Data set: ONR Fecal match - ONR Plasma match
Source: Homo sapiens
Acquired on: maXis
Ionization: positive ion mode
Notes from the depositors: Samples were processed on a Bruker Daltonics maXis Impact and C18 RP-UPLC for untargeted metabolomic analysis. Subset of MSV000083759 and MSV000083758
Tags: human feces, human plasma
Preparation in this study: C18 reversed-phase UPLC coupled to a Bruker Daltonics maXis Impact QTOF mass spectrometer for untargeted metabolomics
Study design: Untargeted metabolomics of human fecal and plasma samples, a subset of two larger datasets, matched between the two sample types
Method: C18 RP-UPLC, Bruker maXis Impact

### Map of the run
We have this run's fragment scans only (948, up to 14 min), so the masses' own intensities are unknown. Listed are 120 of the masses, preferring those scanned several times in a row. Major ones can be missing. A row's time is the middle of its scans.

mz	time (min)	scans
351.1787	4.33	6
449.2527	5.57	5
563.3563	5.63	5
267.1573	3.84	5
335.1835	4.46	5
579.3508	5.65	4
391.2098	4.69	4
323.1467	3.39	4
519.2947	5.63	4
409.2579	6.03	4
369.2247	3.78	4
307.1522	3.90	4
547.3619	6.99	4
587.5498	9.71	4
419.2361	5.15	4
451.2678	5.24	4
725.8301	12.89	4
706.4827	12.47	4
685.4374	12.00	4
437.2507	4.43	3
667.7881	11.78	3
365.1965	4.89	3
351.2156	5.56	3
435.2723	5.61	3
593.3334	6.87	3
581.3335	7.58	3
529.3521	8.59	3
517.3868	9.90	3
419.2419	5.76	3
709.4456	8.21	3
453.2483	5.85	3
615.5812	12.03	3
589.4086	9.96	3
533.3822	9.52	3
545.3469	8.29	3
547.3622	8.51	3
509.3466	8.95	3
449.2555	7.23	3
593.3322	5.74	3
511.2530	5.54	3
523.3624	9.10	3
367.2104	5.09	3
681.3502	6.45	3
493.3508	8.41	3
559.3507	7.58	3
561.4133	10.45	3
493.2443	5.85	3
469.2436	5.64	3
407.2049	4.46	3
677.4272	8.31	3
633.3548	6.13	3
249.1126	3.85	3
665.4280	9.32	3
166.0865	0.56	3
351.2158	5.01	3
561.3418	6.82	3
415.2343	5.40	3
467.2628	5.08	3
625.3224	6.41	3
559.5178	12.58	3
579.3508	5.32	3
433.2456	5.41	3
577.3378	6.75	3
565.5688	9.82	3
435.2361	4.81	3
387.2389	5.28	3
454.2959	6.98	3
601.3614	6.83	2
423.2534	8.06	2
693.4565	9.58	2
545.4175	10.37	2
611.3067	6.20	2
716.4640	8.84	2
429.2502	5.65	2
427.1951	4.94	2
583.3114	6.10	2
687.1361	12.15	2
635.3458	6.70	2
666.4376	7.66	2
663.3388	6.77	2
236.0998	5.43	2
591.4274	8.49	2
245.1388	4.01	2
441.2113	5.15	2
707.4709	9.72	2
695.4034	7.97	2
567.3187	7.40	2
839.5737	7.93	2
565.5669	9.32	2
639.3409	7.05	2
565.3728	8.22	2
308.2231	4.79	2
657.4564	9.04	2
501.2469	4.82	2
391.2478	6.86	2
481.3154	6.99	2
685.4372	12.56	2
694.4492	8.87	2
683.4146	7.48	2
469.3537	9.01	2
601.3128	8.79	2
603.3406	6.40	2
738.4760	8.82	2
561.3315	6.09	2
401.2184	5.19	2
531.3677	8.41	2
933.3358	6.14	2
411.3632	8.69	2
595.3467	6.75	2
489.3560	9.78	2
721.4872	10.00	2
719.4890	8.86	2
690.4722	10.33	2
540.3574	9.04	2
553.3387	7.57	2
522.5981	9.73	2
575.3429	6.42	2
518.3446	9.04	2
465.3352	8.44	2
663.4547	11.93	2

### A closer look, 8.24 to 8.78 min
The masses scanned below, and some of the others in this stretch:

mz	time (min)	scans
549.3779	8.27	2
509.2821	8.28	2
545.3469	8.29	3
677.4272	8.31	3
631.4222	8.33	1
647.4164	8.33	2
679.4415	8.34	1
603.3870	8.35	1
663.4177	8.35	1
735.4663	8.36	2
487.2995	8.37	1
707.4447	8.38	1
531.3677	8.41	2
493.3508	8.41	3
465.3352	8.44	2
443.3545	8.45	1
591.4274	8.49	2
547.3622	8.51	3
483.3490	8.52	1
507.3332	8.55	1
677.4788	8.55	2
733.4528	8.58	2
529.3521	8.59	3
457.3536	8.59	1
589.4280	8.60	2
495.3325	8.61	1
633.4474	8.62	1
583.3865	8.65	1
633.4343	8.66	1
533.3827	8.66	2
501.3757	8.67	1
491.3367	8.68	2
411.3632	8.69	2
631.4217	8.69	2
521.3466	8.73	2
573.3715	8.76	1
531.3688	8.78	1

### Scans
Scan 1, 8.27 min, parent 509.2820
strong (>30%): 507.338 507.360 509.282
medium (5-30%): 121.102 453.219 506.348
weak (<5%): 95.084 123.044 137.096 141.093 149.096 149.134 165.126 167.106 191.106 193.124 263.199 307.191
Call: Best ion formula, uncertain: C29H43NaO4P+. This ion alone may not settle the call.

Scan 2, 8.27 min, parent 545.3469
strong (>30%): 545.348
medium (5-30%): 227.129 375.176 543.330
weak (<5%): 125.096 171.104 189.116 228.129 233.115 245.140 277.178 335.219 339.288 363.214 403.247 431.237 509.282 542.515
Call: Unknown.

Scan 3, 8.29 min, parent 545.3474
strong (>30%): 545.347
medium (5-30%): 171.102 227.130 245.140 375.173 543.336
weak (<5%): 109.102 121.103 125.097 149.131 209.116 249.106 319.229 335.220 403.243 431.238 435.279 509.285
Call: Best ion formula, uncertain: C32H49O7+.

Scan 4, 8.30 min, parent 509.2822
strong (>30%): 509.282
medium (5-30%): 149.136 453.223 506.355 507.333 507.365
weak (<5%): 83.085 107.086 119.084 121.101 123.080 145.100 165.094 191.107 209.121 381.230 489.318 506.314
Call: Best ion formula, uncertain: C29H43NaO4P+. This ion alone may not settle the call.

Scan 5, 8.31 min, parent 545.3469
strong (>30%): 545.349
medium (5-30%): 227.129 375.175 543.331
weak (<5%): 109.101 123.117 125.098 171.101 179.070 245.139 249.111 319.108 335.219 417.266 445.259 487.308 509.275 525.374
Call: Small ions: 123.117 C9H15+.

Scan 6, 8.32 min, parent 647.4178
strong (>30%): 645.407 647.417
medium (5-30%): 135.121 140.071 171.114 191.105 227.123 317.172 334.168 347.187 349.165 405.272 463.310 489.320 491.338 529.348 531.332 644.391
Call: Not annotated.

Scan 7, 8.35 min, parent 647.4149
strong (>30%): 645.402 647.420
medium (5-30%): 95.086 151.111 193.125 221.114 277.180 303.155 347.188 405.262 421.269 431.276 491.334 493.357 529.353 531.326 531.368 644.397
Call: Small ions: 95.086 C7H11+.

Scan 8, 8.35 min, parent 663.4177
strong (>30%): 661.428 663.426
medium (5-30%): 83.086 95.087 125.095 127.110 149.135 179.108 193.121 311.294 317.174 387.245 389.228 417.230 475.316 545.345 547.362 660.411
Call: Small ions: 95.087 C7H11+, 83.086 C6H11+.

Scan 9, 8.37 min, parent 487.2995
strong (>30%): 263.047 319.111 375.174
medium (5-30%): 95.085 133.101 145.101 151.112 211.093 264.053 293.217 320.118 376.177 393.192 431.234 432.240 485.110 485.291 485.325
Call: Tentatively CC(C)(C)c1cc2c(c(C(C)(C)C)c1)OP(=O)(O)Oc1c(cc(C(C)(C)C)cc1C(C)(C)C)C2 (C29H43O4P, [M+H]+). Confidence 0.56.
Fragment ions:
95.085 C7H11+
133.101 C10H13+
145.101 C11H13+
151.112 C10H15O+
263.047 C13H12O4P+
319.111 C17H20O4P+
375.174 C21H28O4P+
431.234 C25H36O4P+
Possible structures for C29H43O4P [M+H]+ (probability):
CC(C)(C)c1cc2c(c(C(C)(C)C)c1)OP(=O)(O)Oc1c(cc(C(C)(C)C)cc1C(C)(C)C)C2: 0.56
not listed: 0.44

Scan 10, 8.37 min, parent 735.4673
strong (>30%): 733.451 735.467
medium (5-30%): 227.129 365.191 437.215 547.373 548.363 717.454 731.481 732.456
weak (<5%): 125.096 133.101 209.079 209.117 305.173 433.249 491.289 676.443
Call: Unknown.

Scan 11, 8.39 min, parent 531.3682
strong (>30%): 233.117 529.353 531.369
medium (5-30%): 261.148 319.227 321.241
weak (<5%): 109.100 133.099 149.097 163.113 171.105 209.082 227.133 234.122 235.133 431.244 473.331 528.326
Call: Likely formula C30H52O6 ([M+Na]+, ion C30H52NaO6+). Confidence 0.78.
Fragment ions:
149.097 C10H13O+
163.113 C11H15O+
209.082 C11H13O4+
431.244 C23H36NaO6+
531.369 C30H52NaO6+ precursor

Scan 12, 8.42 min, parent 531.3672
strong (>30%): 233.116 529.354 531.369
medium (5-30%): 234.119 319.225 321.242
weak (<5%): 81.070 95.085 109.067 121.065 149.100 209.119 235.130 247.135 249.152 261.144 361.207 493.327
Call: Likely formula C30H52O6 ([M+Na]+, ion C30H52NaO6+). Confidence 0.77.
Fragment ions:
81.070 C6H9+
95.085 C7H11+
121.065 C8H9O+
209.119 C12H17O3+
233.116 C12H18NaO3+
235.130 C12H20NaO3+
247.135 C15H19O3+
319.225 C18H32NaO3+
531.369 C30H52NaO6+ precursor

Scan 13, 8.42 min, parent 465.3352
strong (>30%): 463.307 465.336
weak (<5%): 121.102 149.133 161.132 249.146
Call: Best ion formula, uncertain: C29H46NaO3+. This ion alone may not settle the call.

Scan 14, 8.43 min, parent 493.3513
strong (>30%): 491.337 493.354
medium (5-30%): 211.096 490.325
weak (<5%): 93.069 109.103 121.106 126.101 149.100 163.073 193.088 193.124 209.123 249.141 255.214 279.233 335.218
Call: Best ion formula, uncertain: C27H50NaO6+.

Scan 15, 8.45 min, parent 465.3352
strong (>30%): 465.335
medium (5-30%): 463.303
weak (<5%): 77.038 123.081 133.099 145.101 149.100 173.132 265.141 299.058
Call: The ion is C29H46NaO3+. This ion alone may not settle the call.

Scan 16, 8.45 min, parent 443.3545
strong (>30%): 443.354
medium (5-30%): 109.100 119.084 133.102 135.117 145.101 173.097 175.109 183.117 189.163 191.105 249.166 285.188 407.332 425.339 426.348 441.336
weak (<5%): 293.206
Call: The ion is C29H47O3+. Confidence 0.95.
Fragment ions:
109.100 C8H13+
133.102 C10H13+
135.117 C10H15+
145.101 C11H13+
173.097 C12H13O+
183.117 C14H15+
285.188 C19H25O2+
407.332 C29H43O+
425.339 C29H45O2+
443.354 C29H47O3+ precursor
Possible structures for C29H46O3 [M+H]+ (probability):
5alpha,8alpha-epidioxysterol, CC(C)C(C)C1CC1C(C)C1CCC2C1(C)CCC1C23C=CC2(CC(O)CCC12C)OO3: 0.14
7-dehydroporiferasterol peroxide, CCC(C=CC(C)C1CCC2C1(C)CCC1C23C=CC2(CC(O)CCC12C)OO3)C(C)C: 0.10
CC(=O)C1CC(O)CC2=CC(=O)C3C4CCC(C(C)CCCC(C)C)C4(C)CCC3C21C: 0.05
CC(CCC(C)C1CCC2C1(C)CCC1C23C=CC2(CC(O)CCC12C)OO3)C1CC1C: 0.05
not listed: 0.66

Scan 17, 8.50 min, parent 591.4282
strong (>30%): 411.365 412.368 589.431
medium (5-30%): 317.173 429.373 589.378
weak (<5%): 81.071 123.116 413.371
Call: Likely formula C35H58O7 ([M+H]+, ion C35H59O7+). Confidence 0.92.
Fragment ions:
317.173 C19H25O4+
411.365 C29H47O+
429.373 C29H49O2+
Possible structures for C35H58O7 [M+H]+ (probability):
CCC(CCC(C)C1CCC2C3C(=O)C=C4CC(OC5OC(CO)C(O)C(O)C5O)CCC4(C)C3CCC12C)C(C)C: 0.47
not listed: 0.53

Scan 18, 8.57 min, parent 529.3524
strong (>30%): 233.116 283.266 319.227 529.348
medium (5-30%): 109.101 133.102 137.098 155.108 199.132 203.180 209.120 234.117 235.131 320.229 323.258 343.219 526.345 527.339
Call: Best ion formula, uncertain: C30H50NaO6+. A better scan would help confirm this. Confidence 0.80.
Fragment ions:
109.101 C8H13+
133.102 C10H13+
137.098 C9H13O+
155.108 C9H15O2+
203.180 C15H23+
235.131 C12H20NaO3+
283.266 C18H35O2+
529.348 C30H50NaO6+ precursor

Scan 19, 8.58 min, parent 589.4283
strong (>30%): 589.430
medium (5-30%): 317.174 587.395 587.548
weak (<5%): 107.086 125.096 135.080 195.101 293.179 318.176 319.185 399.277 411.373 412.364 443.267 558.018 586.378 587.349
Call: Small ions: 107.086 C8H11+.

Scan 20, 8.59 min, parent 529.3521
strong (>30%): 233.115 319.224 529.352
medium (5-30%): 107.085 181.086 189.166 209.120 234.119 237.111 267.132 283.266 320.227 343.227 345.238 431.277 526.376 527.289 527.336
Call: Best ion formula, uncertain: C30H50NaO6+. Confidence 0.50.
Fragment ions:
107.085 C8H11+
181.086 C10H13O3+
233.115 C12H18NaO3+
283.266 C18H35O2+
319.224 C18H32NaO3+
431.277 C24H40NaO5+
529.352 C30H50NaO6+ precursor

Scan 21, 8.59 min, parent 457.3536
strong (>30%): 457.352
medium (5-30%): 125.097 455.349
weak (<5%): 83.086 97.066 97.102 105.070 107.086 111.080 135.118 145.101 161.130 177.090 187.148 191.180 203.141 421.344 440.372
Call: Small ions: 135.118 C10H15+, 107.086 C8H11+, 105.070 C8H9+, 97.102 C7H13+, 83.086 C6H11+.

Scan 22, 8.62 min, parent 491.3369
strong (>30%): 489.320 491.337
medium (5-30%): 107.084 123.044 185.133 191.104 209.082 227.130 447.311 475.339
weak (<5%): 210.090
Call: Formula candidates: C27H48NaO6+, score 0.10.

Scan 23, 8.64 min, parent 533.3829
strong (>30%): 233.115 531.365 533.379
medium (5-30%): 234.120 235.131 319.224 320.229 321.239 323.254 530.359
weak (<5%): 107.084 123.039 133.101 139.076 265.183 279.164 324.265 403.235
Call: Best ion formula, uncertain: C30H54NaO6+. Confidence 0.50.
Fragment ions:
139.076 C8H11O2+
233.115 C12H18NaO3+
235.131 C12H20NaO3+
319.224 C18H32NaO3+
321.239 C18H34NaO3+
323.254 C18H36NaO3+
533.379 C30H54NaO6+ precursor

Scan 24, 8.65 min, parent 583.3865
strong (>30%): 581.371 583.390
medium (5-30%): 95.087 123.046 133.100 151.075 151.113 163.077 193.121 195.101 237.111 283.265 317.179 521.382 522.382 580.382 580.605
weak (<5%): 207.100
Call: Small ions: 151.113 C10H15O+, 123.046 C7H7O2+.

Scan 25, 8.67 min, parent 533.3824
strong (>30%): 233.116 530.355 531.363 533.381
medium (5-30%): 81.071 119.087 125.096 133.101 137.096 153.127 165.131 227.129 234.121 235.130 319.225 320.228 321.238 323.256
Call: Best ion formula, uncertain: C30H54NaO6+. Confidence 0.50.
Fragment ions:
81.071 C6H9+
119.087 C9H11+
133.101 C10H13+
137.096 C9H13O+
227.129 C12H19O4+
235.130 C12H20NaO3+
319.225 C18H32NaO3+
321.238 C18H34NaO3+
323.256 C18H36NaO3+
533.381 C30H54NaO6+ precursor

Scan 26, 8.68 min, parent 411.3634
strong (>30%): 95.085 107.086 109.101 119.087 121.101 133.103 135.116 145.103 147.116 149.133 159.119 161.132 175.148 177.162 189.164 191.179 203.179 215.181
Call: Best ion formula, uncertain: C29H47O+. Confidence 0.53.
Fragment ions:
95.085 C7H11+
107.086 C8H11+
109.101 C8H13+
119.087 C9H11+
121.101 C9H13+
133.103 C10H13+
145.103 C11H13+
147.116 C11H15+
149.133 C11H17+
161.132 C12H17+
175.148 C13H19+
189.164 C14H21+
191.179 C14H23+
203.179 C15H23+
215.181 C16H23+

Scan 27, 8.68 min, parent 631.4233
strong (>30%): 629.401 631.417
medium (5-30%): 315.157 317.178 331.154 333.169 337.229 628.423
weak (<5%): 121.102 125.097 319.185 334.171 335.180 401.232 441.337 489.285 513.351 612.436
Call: Small ions: 121.102 C9H13+.

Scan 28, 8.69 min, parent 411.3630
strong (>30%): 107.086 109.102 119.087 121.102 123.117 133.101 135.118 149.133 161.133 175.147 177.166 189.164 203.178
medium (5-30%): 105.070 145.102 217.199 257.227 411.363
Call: Likely formula C29H46O ([M+H]+, ion C29H47O+). Confidence 0.81.
Fragment ions:
105.070 C8H9+
107.086 C8H11+
109.102 C8H13+
119.087 C9H11+
121.102 C9H13+
123.117 C9H15+
133.101 C10H13+
135.118 C10H15+
145.102 C11H13+
149.133 C11H17+
161.133 C12H17+
175.147 C13H19+
189.164 C14H21+
257.227 C19H29+
411.363 C29H47O+ precursor
Possible structures for C29H46O [M+H]+ (probability):
CC1(C)CCC2CCC3(C)C(=CCC4C5(C)CCC(=O)C(C)(C)C5CCC43C)C2C1: 0.29
CC1CCC2(C)CCC3(C)C(=CCC4C5(C)CCC(=O)C(C)C5CCC43C)C2C1C: 0.03
not listed: 0.68

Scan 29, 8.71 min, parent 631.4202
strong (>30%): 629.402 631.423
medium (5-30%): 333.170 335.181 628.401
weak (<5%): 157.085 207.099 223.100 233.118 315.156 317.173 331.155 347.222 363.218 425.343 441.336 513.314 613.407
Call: Unassigned.

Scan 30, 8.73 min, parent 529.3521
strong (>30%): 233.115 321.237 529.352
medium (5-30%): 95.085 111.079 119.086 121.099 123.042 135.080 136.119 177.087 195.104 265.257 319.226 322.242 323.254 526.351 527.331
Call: Best ion formula, uncertain: C30H50NaO6+. A better scan would help confirm this. Confidence 0.71.
Fragment ions:
95.085 C7H11+
111.079 C5H12NaO+
119.086 C9H11+
123.042 C5H8NaO2+
135.080 C9H11O+
195.104 C11H15O3+
233.115 C12H18NaO3+
323.254 C18H36NaO3+
529.352 C30H50NaO6+ precursor

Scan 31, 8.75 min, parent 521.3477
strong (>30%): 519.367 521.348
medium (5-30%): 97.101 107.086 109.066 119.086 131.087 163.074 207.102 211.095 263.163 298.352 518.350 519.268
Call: Small ions: 131.087 C10H11+, 119.086 C9H11+, 107.086 C8H11+, 97.101 C7H13+.

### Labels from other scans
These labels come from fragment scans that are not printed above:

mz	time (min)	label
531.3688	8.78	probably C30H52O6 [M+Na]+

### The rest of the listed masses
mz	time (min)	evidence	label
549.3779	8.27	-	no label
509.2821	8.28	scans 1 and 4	tentatively C29H43NaO4P+
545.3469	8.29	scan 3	tentatively C32H49O7+
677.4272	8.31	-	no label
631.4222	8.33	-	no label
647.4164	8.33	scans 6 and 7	no label
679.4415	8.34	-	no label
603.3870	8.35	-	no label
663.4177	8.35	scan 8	no label
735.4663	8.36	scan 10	no label
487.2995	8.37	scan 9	tentatively CC(C)(C)c1cc2c(c(C(C)(C)C)c1)OP(=O)(O)Oc1c(cc(C(C)(C)C)cc1C(C)(C)C)C2, C29H43O4P [M+H]+, usually a lab contaminant
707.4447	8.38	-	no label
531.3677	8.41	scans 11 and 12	probably C30H52O6 [M+Na]+
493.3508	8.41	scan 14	tentatively C27H50NaO6+
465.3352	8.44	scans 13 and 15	tentatively C29H46NaO3+
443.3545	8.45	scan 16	C29H47O3+
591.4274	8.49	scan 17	probably C35H58O7 [M+H]+
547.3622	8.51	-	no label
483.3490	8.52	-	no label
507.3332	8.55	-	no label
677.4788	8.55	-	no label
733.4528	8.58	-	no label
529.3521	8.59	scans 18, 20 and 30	tentatively C30H50NaO6+
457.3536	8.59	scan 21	no label
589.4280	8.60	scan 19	no label
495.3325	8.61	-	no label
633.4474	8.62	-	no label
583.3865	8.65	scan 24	no label
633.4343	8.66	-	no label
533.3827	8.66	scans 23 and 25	tentatively C30H54NaO6+
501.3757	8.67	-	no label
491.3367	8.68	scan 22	no label
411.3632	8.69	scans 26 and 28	probably C29H46O [M+H]+
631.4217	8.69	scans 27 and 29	no label
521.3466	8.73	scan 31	no label
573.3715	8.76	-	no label